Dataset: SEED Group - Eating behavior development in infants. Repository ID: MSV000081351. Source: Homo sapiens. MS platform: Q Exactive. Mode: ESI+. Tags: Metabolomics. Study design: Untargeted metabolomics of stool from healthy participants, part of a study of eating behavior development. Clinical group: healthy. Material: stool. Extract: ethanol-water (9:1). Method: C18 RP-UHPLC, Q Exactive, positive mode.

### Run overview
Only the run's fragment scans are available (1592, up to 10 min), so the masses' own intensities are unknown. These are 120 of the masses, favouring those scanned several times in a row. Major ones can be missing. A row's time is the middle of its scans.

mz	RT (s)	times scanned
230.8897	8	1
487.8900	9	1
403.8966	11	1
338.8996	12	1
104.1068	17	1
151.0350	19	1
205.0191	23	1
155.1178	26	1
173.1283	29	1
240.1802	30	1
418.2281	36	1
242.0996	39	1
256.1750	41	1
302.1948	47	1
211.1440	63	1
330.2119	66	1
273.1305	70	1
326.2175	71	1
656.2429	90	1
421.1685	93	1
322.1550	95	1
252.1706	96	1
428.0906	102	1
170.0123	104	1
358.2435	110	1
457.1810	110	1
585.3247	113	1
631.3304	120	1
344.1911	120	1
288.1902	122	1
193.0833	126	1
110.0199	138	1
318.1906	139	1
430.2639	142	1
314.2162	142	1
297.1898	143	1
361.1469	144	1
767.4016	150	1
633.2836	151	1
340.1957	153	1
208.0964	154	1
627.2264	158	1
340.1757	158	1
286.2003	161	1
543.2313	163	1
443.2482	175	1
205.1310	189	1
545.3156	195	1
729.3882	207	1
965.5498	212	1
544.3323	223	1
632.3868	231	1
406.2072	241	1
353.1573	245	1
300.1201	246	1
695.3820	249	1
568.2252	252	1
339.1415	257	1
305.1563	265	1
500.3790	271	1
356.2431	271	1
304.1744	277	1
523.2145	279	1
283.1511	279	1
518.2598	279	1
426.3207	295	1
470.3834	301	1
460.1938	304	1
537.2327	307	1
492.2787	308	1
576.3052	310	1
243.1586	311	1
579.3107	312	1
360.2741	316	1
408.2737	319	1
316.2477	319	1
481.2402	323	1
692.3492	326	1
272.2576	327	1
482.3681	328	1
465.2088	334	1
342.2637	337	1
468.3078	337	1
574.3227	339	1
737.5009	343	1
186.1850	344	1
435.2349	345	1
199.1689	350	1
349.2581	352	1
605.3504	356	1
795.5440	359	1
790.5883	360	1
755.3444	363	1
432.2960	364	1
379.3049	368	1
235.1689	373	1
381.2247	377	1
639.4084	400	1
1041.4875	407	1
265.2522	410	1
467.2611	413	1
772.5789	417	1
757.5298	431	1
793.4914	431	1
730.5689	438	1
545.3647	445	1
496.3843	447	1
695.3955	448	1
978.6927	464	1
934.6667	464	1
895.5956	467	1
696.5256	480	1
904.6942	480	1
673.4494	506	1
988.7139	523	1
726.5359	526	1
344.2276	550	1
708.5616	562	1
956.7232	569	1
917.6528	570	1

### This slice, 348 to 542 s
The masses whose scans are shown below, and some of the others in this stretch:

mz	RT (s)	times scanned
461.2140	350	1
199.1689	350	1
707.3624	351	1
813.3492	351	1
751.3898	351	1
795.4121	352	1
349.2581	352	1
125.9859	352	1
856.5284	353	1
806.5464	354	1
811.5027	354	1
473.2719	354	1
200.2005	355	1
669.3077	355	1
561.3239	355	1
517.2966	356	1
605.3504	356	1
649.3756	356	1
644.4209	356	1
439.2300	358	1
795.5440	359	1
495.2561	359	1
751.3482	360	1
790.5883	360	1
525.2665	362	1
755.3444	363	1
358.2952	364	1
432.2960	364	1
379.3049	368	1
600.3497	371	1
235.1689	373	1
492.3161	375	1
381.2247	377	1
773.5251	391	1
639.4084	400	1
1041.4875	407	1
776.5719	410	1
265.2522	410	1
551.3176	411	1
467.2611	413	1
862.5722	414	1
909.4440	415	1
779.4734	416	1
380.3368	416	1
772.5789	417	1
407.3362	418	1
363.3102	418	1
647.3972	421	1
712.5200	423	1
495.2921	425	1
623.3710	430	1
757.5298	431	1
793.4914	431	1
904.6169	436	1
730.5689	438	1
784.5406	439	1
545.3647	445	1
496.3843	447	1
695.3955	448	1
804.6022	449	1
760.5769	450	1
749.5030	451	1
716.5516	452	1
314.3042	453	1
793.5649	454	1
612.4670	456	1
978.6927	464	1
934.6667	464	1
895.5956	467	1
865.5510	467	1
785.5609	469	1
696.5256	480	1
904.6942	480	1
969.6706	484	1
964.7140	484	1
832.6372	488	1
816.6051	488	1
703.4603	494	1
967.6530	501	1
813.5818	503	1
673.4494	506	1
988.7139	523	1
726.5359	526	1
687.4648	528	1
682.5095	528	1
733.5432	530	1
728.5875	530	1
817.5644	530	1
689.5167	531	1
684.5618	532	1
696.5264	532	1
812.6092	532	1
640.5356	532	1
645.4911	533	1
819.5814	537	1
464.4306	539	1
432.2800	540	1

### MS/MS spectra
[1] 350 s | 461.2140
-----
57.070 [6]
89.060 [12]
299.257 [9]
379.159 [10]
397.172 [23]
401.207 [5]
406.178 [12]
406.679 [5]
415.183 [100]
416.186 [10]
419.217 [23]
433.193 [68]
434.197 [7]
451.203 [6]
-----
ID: Low-mass fragments fit 89.060 C4H9O2+, 57.070 C4H9+. Formula: undetermined. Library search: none.

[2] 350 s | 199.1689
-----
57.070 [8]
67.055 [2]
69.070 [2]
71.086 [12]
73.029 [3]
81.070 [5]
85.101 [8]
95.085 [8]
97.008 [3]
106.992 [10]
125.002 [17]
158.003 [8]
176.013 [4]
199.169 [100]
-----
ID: Best ion formula, uncertain: C12H23O2+. May be an in-source fragment. Confidence 0.83.

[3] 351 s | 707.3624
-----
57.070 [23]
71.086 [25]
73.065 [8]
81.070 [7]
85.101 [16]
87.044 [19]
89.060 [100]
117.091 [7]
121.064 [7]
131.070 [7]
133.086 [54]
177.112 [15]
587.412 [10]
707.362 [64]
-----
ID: Ranked ion formulas (unconfirmed): C37H55O13+ 0.75. Top candidate: [M+H]+ of C37H54O13. Under C37H55O13+: fragment formulas: 89.060 C4H9O2+, 71.086 C5H11+, 57.070 C4H9+. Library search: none.

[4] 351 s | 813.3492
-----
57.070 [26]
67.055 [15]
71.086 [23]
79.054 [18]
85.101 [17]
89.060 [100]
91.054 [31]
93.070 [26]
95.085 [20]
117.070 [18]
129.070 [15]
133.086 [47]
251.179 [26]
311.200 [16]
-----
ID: Low-mass fragments fit 93.070 C7H9+, 91.054 C7H7+, 89.060 C4H9O2+, 71.086 C5H11+, 57.070 C4H9+. Formula: undetermined. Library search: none.

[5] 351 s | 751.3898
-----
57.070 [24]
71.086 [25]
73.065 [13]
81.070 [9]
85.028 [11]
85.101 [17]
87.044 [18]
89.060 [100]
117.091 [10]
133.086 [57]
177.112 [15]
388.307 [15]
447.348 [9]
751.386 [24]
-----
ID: Ranked ion formulas (unconfirmed): C39H59O14+ 0.71. Top candidate: [M+H]+ of C39H58O14. Under C39H59O14+: peaks explained: 89.060 C4H9O2+, 87.044 C4H7O2+, 71.086 C5H11+, 57.070 C4H9+. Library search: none.

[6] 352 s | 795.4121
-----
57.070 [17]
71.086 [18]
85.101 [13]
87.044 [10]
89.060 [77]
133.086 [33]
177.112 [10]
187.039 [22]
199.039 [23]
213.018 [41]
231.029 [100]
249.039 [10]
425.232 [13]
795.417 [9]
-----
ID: Low-mass fragments fit 89.060 C4H9O2+, 87.044 C4H7O2+, 85.101 C6H13+, 71.086 C5H11+, 57.070 C4H9+. Formula: undetermined. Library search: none.

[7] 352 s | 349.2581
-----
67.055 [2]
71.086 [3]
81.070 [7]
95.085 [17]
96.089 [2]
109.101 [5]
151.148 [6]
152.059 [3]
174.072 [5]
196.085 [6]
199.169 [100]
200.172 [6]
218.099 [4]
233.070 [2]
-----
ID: Fragment formulas: 199.169 C12H23O2+, 95.085 C7H11+. Tentatively 2-[2-[2-(2-hydroxyethoxy)ethoxy]ethoxy]ethyl decanoate, CCCCCCCCCC(=O)OCCOCCOCCOCCO (C18H36O6, [M+H]+). Confidence 0.69. Class: Fatty Acyls.
Chance of each structure for C18H36O6 [M+H]+: 2-[2-[2-(2-hydroxyethoxy)ethoxy]ethoxy]ethyl decanoate, CCCCCCCCCC(=O)OCCOCCOCCOCCO: 69%; not listed: 31%

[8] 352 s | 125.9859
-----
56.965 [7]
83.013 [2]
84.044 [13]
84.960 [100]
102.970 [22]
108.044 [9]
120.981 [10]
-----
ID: Probably not a sample metabolite as such: calcium adduct ion, CaC3H4NO2+. Confidence 0.65.

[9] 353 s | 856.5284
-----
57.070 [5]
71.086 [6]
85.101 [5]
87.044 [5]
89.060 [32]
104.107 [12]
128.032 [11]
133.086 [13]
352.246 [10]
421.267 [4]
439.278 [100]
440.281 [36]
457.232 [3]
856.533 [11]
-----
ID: Low-mass fragments fit 104.107 C5H14NO+, 89.060 C4H9O2+, 71.086 C5H11+, 57.070 C4H9+. Formula: undetermined. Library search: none.

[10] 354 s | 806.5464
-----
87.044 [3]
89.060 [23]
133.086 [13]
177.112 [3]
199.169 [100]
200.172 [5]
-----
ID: Assigned product ions: 199.169 C12H23O2+, 89.060 C4H9O2+. [M+NH4]+ of C38H76O16, probably CCCCCCCCCC(=O)OCCOCCOCCOCCOCCOCCOCCOCCOCCOCCOCCOCCOCCOCCO. Confidence 0.73. Class: Fatty Acyls.
Chance of each structure for C38H76O16 [M+NH4]+: CCCCCCCCCC(=O)OCCOCCOCCOCCOCCOCCOCCOCCOCCOCCOCCOCCOCCOCCO: 73%; not listed: 27%

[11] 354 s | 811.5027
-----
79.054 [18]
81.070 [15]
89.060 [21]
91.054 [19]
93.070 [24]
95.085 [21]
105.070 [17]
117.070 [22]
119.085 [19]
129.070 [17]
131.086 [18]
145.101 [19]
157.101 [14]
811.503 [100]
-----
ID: Comes out with scan 10, and the two masses fit one molecule, C38H76O16, as [M+NH4]+ there and [M+Na]+ here. Tentatively CCCCCCCCCC(=O)OCCOCCOCCOCCOCCOCCOCCOCCOCCOCCOCCOCCOCCOCCO (C38H76O16, [M+Na]+). Confidence 0.68. Class: Fatty Acyls. Another ion of the same compound would help confirm this.

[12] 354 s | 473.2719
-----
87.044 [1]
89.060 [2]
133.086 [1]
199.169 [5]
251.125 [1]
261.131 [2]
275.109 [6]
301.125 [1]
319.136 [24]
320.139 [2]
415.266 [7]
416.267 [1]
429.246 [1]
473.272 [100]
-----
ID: Tentatively CCCCCCCCCC(=O)OCCOCCOCCOCCOCCOCC(=O)O (C22H42O9, [M+Na]+). Confidence 0.70. Class: Carboxylic acids and derivatives.
Chance of each structure for C22H42O9 [M+Na]+: CCCCCCCCCC(=O)OCCOCCOCCOCCOCCOCC(=O)O: 70%; not listed: 30%

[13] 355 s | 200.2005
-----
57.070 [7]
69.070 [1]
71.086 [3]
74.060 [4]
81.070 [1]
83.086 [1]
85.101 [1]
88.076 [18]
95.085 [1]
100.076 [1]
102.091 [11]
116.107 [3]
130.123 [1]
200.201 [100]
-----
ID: Assigned ions: 102.091 C5H12NO+, 88.076 C4H10NO+, 74.060 C3H8NO+, 57.070 C4H9+. Likely Dodecanamide, CCCCCCCCCCCC(N)=O or a close isomer (C12H25NO, [M+H]+). Confidence 0.76. Class: Fatty Acyls.

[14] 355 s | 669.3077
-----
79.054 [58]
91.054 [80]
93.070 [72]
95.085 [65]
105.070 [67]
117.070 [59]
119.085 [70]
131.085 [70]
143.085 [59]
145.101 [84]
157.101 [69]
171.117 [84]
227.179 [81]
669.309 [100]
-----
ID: Low-mass fragments fit 171.117 C13H15+, 145.101 C11H13+, 131.085 C10H11+, 93.070 C7H9+, 91.054 C7H7+. Ranked ion formulas (unconfirmed): C28H49N2O16+ 0.31. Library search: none.

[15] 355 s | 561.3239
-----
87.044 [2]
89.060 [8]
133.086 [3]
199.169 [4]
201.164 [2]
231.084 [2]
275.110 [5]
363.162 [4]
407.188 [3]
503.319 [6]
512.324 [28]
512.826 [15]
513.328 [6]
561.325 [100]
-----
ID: The ion is C26H50NaO11+. A better scan would help confirm this.

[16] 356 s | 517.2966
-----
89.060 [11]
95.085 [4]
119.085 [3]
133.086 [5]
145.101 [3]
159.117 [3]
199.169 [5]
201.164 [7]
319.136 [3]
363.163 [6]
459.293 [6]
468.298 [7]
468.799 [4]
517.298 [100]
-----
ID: [M+Na]+ of C24H46O10; a weak lead is CCCCCCCCCC(=O)OCCOCCOCCOCCOCCOCCOCC(=O)O or something close to it. Confidence 0.51. Class: Carboxylic acids and derivatives. A better scan would help confirm this.
Chance of each structure for C24H46O10 [M+Na]+: CCCCCCCCCC(=O)OCCOCCOCCOCCOCCOCCOCC(=O)O: 37%; not listed: 63%

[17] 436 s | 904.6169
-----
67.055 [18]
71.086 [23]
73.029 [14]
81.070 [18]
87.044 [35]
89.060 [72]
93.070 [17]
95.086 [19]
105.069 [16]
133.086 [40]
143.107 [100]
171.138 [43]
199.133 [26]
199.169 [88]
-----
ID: Assigned ions: 199.169 C12H23O2+, 199.133 C11H19O3+, 171.138 C10H19O2+, 143.107 C8H15O2+, 89.060 C4H9O2+, 87.044 C4H7O2+. C44H90NO17+; most likely C44H86O17 as [M+NH4]+. No structure assigned. Confidence 0.87.

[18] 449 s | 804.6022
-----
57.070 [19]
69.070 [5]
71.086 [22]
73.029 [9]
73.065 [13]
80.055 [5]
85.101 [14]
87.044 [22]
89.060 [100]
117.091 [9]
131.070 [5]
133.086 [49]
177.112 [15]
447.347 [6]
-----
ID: Fragments: 89.060 C4H9O2+, 87.044 C4H7O2+, 71.086 C5H11+. C40H86NO14+; most likely C40H82O14 as [M+NH4]+. No structure assigned. Confidence 0.93. Class: Organooxygen compounds.
Chance of each structure for C40H82O14 [M+NH4]+: CCCCCCCCCCCCCCOCCOCCOCCOCCOCCOCCOCCOCCOCCOCCOCCOCCOCCO: 51%; not listed: 49%

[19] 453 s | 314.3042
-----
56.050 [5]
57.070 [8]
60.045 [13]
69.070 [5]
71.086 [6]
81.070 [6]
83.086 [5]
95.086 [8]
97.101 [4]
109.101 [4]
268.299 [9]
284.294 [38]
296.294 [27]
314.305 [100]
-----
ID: Assigned product ions: 296.294 C19H38NO+, 284.294 C18H38NO+, 60.045 C2H6NO+. The ion is C19H40NO2+. Confidence 1.00.
Chance of each structure for C19H39NO2 [M+H]+: 2-amino-1-hydroxynonadecan-3-one, CCCCCCCCCCCCCCCCC(=O)C(N)CO: 10%; not listed: 90%

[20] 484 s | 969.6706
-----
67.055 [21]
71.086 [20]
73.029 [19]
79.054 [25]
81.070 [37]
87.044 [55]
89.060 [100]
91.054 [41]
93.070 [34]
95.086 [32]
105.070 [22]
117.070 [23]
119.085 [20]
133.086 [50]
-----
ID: C48H98NaO17+; most likely C48H98O17 as [M+Na]+. No structure assigned. Another ion of the same compound would help confirm this. Confidence 0.90.

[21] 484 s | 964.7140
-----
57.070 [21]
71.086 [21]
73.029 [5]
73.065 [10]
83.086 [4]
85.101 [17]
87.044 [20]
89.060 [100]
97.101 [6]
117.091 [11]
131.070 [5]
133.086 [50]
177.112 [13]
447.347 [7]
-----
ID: Appears at about the same time as scan 20, and the two masses fit one molecule, C48H98O17, as [M+Na]+ there and [M+NH4]+ here. So this ion is probably C48H102NO17+.

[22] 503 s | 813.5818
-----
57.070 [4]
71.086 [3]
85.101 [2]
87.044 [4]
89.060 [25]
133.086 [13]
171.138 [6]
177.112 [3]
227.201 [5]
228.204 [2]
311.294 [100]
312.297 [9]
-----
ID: Low-mass fragments fit 171.138 C10H19O2+, 89.060 C4H9O2+. Formula: undetermined. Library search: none.

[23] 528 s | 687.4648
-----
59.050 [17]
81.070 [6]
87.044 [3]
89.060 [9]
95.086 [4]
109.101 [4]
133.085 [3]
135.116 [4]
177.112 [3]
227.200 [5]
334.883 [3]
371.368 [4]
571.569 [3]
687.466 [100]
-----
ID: C35H68NaO11+; most likely C35H68O11 as [M+Na]+. No structure assigned. Another ion of the same compound would help confirm this. Confidence 0.93.

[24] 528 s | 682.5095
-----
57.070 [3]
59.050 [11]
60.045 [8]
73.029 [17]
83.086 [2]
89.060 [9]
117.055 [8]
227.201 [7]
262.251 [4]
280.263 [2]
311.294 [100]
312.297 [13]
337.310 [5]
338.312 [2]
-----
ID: Appears at about the same time as scan 23, and together they fit one molecule, C35H68O11, as [M+Na]+ there and [M+NH4]+ here. Assigned product ions: 311.294 C20H39O2+, 73.029 C3H5O2+. [M+NH4]+ of C35H68O11; a weak lead is CCCCCCCCCCCCCCCCCC(=O)OCCOCCOCCOCCOCCOCCOCCOCCC(=O)O or something close to it. Confidence 0.51.
Chance of each structure for C35H68O11 [M+NH4]+: CCCCCCCCCCCCCCCCCC(=O)OCCOCCOCCOCCOCCOCCOCCOCCC(=O)O: 39%; CCCCCCCCCCCCCCCCCC(=O)OCCOCCOCCOCCOCCOCCOCCOCC(=O)OC: 28%; not listed: 33%

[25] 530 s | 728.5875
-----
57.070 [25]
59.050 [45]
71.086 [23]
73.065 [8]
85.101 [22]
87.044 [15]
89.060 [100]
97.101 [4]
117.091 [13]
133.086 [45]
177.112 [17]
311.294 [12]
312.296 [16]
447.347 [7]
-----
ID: Fragment formulas: 85.101 C6H13+, 71.086 C5H11+, 59.050 C3H7O+, 57.070 C4H9+. [M+NH4]+ of C38H78O11; a weak lead is CCCCCCCCCCCCCCCCCCOCCOCCOCCOCCOCCOCCOCCOCCOCCOCCO or something close to it. Confidence 0.66. Class: Organooxygen compounds.

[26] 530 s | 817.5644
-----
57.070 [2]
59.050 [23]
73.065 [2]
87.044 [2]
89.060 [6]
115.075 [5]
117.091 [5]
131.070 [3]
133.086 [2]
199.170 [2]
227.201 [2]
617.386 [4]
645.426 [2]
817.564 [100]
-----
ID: [M+Na]+ of C42H82O13; a weak lead is CCCCCCCCCCCC(=O)OCCOCCOCCOCCOCCOCCOCCOCCOCCOCCOC(=O)CCCCCCCCC or something close to it. A better scan would help confirm this. Confidence 0.58.

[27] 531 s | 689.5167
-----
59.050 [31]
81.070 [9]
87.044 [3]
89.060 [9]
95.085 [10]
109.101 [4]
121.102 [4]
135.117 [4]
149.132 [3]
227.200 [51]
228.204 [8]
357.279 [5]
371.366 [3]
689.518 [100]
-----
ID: [M+Na]+ of C36H74O10; a weak lead is CCCCCCCCCCCCOCC(C)OCC(C)OCC(C)OCC(C)OCC(C)OCC(C)OCCOCCOCCO or something close to it. Another ion of the same compound would help confirm this. Confidence 0.51.

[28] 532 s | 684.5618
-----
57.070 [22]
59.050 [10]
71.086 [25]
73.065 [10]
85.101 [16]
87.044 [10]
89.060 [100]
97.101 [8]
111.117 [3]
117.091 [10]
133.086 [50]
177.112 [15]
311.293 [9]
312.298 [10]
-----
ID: Comes out with scan 27, and the two masses fit one molecule, C36H74O10, as [M+Na]+ there and [M+NH4]+ here. Going by this scan only: Assigned ions: 87.044 C4H7O2+, 85.101 C6H13+, 71.086 C5H11+, 57.070 C4H9+. [M+NH4]+ of C36H74O10; a weak lead is CCCCCCCCCCCCCCCCCCOCCOCCOCCOCCOCCOCCOCCOCCOCCO or something close to it. Confidence 0.54. Class: Organooxygen compounds.

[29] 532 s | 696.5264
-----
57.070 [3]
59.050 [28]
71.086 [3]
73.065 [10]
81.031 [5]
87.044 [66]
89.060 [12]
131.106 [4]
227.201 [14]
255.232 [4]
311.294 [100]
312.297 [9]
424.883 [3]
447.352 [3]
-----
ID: Assigned ions: 311.294 C20H39O2+, 227.201 C14H27O2+, 89.060 C4H9O2+, 87.044 C4H7O2+, 73.065 C4H9O+, 59.050 C3H7O+. [M+NH4]+ of C36H70O11; a weak lead is CCCCCCCCCCCCCCCCCC(=O)OCCOCCOCCOCCOCCOCCOCCOCCOC(C)=O or something close to it. Confidence 0.51. Class: Fatty Acyls.
Chance of each structure for C36H70O11 [M+NH4]+: CCCCCCCCCCCCCCCCCC(=O)OCCOCCOCCOCCOCCOCCOCCOCCOC(C)=O: 34%; CCCCCCCCCCCCCCCCCC(=O)OCCOCCOCCOCCOCCOCCOCCOCCC(=O)OC: 27%; not listed: 39%

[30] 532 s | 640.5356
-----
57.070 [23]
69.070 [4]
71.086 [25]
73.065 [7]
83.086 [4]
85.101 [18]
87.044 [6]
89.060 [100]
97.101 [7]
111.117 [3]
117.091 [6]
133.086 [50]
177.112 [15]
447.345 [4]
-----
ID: Assigned ions: 85.101 C6H13+, 71.086 C5H11+, 57.070 C4H9+. [M+NH4]+ of C34H70O9; a weak lead is CCCCCCCCCCCCCCCCCCOCCOCCOCCOCCOCCOCCOCCOCCO or something close to it. Confidence 0.62.

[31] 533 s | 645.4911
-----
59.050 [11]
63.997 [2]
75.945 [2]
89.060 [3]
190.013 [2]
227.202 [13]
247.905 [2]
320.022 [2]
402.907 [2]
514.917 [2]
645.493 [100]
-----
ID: Comes out with scan 30, and together they fit one molecule, C34H70O9, as [M+NH4]+ there and [M+Na]+ here. The ion is then C34H70NaO9+.

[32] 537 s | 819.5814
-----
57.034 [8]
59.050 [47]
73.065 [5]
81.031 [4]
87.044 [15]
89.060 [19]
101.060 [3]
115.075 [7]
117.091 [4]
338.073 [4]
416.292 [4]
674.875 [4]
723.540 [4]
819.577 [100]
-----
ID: Best ion formula, uncertain: C42H84NaO13+. Another ion of the same compound would help confirm this. Confidence 0.65.

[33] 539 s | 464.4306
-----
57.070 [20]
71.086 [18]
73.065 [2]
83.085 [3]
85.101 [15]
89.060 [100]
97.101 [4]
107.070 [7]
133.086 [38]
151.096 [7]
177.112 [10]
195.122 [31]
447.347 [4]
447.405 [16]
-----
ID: Neutral losses: NH3 to 447.405. Assigned ions: 447.405 C26H55O5+, 195.122 C8H19O5+, 71.086 C5H11+, 57.070 C4H9+. [M+NH4]+ of C26H54O5; a weak lead is 2-[2-[2-(2-octadecoxyethoxy)ethoxy]ethoxy]ethanol, CCCCCCCCCCCCCCCCCCOCCOCCOCCOCCO or something close to it. Confidence 0.68.

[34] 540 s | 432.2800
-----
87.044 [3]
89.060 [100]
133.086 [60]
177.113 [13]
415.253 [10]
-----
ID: Neutral losses: NH3 to 415.253. Fragment formulas: 177.113 C8H17O4+, 89.060 C4H9O2+. [M+NH4]+ of C18H38O10, probably Nonaethylene glycol, OCCOCCOCCOCCOCCOCCOCCOCCOCCO. Confidence 0.88. Class: Organooxygen compounds.
Chance of each structure for C18H38O10 [M+NH4]+: Nonaethylene glycol, OCCOCCOCCOCCOCCOCCOCCOCCOCCO: 88%; not listed: 12%

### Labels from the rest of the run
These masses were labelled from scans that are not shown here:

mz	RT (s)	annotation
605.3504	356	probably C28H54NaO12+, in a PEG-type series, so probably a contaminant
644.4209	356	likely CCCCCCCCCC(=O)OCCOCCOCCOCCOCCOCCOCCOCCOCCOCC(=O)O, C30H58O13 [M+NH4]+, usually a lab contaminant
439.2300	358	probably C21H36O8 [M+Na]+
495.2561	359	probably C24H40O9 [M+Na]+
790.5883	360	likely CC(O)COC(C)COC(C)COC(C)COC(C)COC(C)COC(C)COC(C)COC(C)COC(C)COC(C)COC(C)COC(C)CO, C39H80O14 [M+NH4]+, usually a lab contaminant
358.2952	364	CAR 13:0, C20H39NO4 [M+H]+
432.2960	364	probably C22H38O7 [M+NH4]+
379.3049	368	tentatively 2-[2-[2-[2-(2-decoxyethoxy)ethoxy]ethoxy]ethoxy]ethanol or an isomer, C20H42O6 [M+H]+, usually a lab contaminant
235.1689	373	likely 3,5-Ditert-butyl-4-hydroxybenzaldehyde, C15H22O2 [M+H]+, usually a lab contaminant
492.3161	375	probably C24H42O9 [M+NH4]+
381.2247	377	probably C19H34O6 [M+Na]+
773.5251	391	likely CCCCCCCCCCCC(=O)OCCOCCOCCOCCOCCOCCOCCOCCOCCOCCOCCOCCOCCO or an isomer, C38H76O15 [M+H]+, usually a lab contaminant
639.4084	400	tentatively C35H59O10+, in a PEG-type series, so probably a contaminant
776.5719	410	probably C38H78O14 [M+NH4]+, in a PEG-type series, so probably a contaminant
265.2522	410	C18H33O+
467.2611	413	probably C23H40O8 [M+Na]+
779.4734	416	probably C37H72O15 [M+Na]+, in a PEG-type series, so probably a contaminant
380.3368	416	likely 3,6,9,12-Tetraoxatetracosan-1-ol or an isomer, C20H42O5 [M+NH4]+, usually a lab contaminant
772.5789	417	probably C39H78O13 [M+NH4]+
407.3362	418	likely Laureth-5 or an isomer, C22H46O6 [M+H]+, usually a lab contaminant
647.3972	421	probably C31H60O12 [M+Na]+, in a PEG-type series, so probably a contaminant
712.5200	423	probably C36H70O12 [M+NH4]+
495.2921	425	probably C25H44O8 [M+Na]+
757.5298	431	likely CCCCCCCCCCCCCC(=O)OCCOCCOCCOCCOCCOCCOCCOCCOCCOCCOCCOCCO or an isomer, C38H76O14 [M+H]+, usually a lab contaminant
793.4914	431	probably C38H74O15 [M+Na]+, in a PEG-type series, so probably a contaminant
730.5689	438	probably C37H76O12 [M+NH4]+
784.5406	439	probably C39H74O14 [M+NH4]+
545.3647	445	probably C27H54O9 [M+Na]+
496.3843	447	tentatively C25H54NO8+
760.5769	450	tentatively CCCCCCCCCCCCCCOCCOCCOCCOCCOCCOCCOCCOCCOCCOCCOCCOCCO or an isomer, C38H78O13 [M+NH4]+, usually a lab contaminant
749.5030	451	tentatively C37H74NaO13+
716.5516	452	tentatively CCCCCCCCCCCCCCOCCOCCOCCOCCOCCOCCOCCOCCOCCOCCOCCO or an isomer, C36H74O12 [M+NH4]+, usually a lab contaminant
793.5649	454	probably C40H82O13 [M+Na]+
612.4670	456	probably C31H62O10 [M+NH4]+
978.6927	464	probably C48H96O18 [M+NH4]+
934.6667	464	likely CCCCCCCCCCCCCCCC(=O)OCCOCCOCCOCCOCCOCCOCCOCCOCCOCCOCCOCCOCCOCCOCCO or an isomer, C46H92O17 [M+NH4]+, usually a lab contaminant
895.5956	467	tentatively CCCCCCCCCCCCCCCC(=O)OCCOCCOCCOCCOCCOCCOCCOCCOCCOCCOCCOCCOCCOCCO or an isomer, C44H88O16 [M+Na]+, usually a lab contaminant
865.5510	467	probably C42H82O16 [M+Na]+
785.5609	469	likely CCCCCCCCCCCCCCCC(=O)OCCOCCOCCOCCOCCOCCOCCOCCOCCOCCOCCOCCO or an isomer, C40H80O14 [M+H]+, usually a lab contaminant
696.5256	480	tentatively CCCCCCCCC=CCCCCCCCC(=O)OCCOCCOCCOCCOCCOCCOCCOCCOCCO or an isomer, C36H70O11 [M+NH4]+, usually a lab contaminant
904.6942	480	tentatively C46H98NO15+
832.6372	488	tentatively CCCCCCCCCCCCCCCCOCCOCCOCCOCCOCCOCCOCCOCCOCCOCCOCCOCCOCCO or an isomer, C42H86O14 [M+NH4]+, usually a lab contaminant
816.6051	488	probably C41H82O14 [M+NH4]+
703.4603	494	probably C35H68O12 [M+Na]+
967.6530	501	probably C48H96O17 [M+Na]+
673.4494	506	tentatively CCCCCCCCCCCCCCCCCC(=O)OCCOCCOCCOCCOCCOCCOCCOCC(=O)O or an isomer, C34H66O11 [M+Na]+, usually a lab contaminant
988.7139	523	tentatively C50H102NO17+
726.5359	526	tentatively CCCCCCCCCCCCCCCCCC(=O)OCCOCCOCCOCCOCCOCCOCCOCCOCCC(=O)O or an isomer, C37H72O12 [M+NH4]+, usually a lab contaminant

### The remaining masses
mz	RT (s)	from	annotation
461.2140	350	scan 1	not assigned
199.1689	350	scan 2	tentatively C12H23O2+
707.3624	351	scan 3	not assigned
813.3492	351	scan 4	not assigned
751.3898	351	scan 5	not assigned
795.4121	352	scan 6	not assigned
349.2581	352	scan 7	tentatively 2-[2-[2-(2-hydroxyethoxy)ethoxy]ethoxy]ethyl decanoate, C18H36O6 [M+H]+, usually a lab contaminant
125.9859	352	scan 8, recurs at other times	probably a calcium adduct ion (perhaps background, or a peak's tail)
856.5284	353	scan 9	not assigned
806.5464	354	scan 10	likely CCCCCCCCCC(=O)OCCOCCOCCOCCOCCOCCOCCOCCOCCOCCOCCOCCOCCOCCO, C38H76O16 [M+NH4]+, usually a lab contaminant
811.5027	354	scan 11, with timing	probably [M+Na]+ of the molecule that gives 806.5464 (C38H76O16), usually a lab contaminant
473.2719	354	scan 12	tentatively CCCCCCCCCC(=O)OCCOCCOCCOCCOCCOCC(=O)O, C22H42O9 [M+Na]+, usually a lab contaminant
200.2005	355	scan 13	likely Dodecanamide or an isomer, C12H25NO [M+H]+, usually a lab contaminant
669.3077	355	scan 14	not assigned
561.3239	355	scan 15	probably C26H50NaO11+, in a PEG-type series, so probably a contaminant
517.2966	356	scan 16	tentatively CCCCCCCCCC(=O)OCCOCCOCCOCCOCCOCCOCC(=O)O or an isomer, C24H46O10 [M+Na]+, usually a lab contaminant
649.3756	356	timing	probably [M+Na]+ of the molecule that gives 644.4209 (C30H58O13), usually a lab contaminant
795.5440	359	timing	probably [M+Na]+ of the molecule that gives 790.5883 (C39H80O14), usually a lab contaminant
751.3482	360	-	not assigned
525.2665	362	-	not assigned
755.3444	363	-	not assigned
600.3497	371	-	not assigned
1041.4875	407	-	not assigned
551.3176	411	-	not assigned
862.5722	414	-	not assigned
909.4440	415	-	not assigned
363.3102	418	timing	probably [M+H]+ of the molecule that gives 380.3368 (likely 3,6,9,12-Tetraoxatetracosan-1-ol or an isomer), usually a lab contaminant
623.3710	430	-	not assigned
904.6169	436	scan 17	probably C44H86O17 [M+NH4]+
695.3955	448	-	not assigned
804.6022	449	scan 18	probably C40H82O14 [M+NH4]+, in a PEG-type series, so probably a contaminant
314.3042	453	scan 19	C19H40NO2+
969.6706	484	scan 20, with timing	probably [M+Na]+ of the molecule that gives 964.7140 (C48H98O17)
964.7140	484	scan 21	probably C48H98O17 [M+NH4]+
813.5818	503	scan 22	not assigned
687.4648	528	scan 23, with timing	probably [M+Na]+ of the molecule that gives 682.5095 (C35H68O11), usually a lab contaminant
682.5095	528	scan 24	tentatively CCCCCCCCCCCCCCCCCC(=O)OCCOCCOCCOCCOCCOCCOCCOCCC(=O)O or an isomer, C35H68O11 [M+NH4]+, usually a lab contaminant
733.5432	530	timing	probably [M+Na]+ of the molecule that gives 728.5875 (C38H78O11), usually a lab contaminant
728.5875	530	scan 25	tentatively CCCCCCCCCCCCCCCCCCOCCOCCOCCOCCOCCOCCOCCOCCOCCOCCO or an isomer, C38H78O11 [M+NH4]+, usually a lab contaminant
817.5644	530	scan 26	tentatively CCCCCCCCCCCC(=O)OCCOCCOCCOCCOCCOCCOCCOCCOCCOCCOC(=O)CCCCCCCCC or an isomer, C42H82O13 [M+Na]+, usually a lab contaminant
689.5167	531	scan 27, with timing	tentatively CCCCCCCCCCCCOCC(C)OCC(C)OCC(C)OCC(C)OCC(C)OCC(C)OCCOCCOCCO or an isomer, C36H74O10 [M+Na]+, usually a lab contaminant, though it may just be [M+Na]+ of the molecule that gives 684.5618 (C36H74O10), usually a lab contaminant
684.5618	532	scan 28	tentatively CCCCCCCCCCCCCCCCCCOCCOCCOCCOCCOCCOCCOCCOCCOCCO or an isomer, C36H74O10 [M+NH4]+, usually a lab contaminant
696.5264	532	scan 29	tentatively CCCCCCCCCCCCCCCCCC(=O)OCCOCCOCCOCCOCCOCCOCCOCCOC(C)=O or an isomer, C36H70O11 [M+NH4]+, usually a lab contaminant
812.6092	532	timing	probably [M+NH4]+ of the molecule that gives 817.5644 (C42H82O13), usually a lab contaminant
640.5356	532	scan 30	tentatively CCCCCCCCCCCCCCCCCCOCCOCCOCCOCCOCCOCCOCCOCCO or an isomer, C34H70O9 [M+NH4]+, usually a lab contaminant
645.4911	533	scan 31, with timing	probably [M+Na]+ of the molecule that gives 640.5356 (tentatively CCCCCCCCCCCCCCCCCCOCCOCCOCCOCCOCCOCCOCCOCCO or an isomer), usually a lab contaminant
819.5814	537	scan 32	tentatively C42H84NaO13+
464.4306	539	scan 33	tentatively 2-[2-[2-(2-octadecoxyethoxy)ethoxy]ethoxy]ethanol or an isomer, C26H54O5 [M+NH4]+, usually a lab contaminant
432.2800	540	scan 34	likely Nonaethylene glycol, C18H38O10 [M+NH4]+, usually a lab contaminant

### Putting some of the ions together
- At 354 s, 2 masses probably come from one molecule, likely CCCCCCCCCC(=O)OCCOCCOCCOCCOCCOCCOCCOCCOCCOCCOCCOCCOCCOCCO (C38H76O16), usually a lab contaminant: 806.5464 [M+NH4]+ and 811.5027 [M+Na]+.
- At 356 s, 2 masses probably come from one molecule, likely CCCCCCCCCC(=O)OCCOCCOCCOCCOCCOCCOCCOCCOCCOCC(=O)O (C30H58O13), usually a lab contaminant: 644.4209 [M+NH4]+ and 649.3756 [M+Na]+.
- At 360 s, 2 masses probably come from one molecule, likely CC(O)COC(C)COC(C)COC(C)COC(C)COC(C)COC(C)COC(C)COC(C)COC(C)COC(C)COC(C)COC(C)CO (C39H80O14), usually a lab contaminant: 790.5883 [M+NH4]+ and 795.5440 [M+Na]+.
- At 416 s, 2 masses probably come from one molecule, likely 3,6,9,12-Tetraoxatetracosan-1-ol or an isomer (C20H42O5), usually a lab contaminant: 380.3368 [M+NH4]+ and 363.3102 [M+H]+.
- At 484 s, 2 masses probably come from one molecule, C48H98O17: 964.7140 [M+NH4]+ and 969.6706 [M+Na]+.
- At 528 s, 2 masses probably come from one molecule, tentatively CCCCCCCCCCCCCCCCCC(=O)OCCOCCOCCOCCOCCOCCOCCOCCC(=O)O or an isomer (C35H68O11), usually a lab contaminant: 682.5095 [M+NH4]+ and 687.4648 [M+Na]+.
- At 530 s, 2 masses probably come from one molecule, tentatively CCCCCCCCCCCCCCCCCCOCCOCCOCCOCCOCCOCCOCCOCCOCCOCCO or an isomer (C38H78O11), usually a lab contaminant: 728.5875 [M+NH4]+ and 733.5432 [M+Na]+.
- At 530 s, 2 masses probably come from one molecule, tentatively CCCCCCCCCCCC(=O)OCCOCCOCCOCCOCCOCCOCCOCCOCCOCCOC(=O)CCCCCCCCC or an isomer (C42H82O13), usually a lab contaminant: 817.5644 [M+Na]+ and 812.6092 [M+NH4]+.
- At 532 s, 2 masses probably come from one molecule, tentatively CCCCCCCCCCCCCCCCCCOCCOCCOCCOCCOCCOCCOCCOCCO or an isomer (C34H70O9), usually a lab contaminant: 640.5356 [M+NH4]+ and 645.4911 [M+Na]+.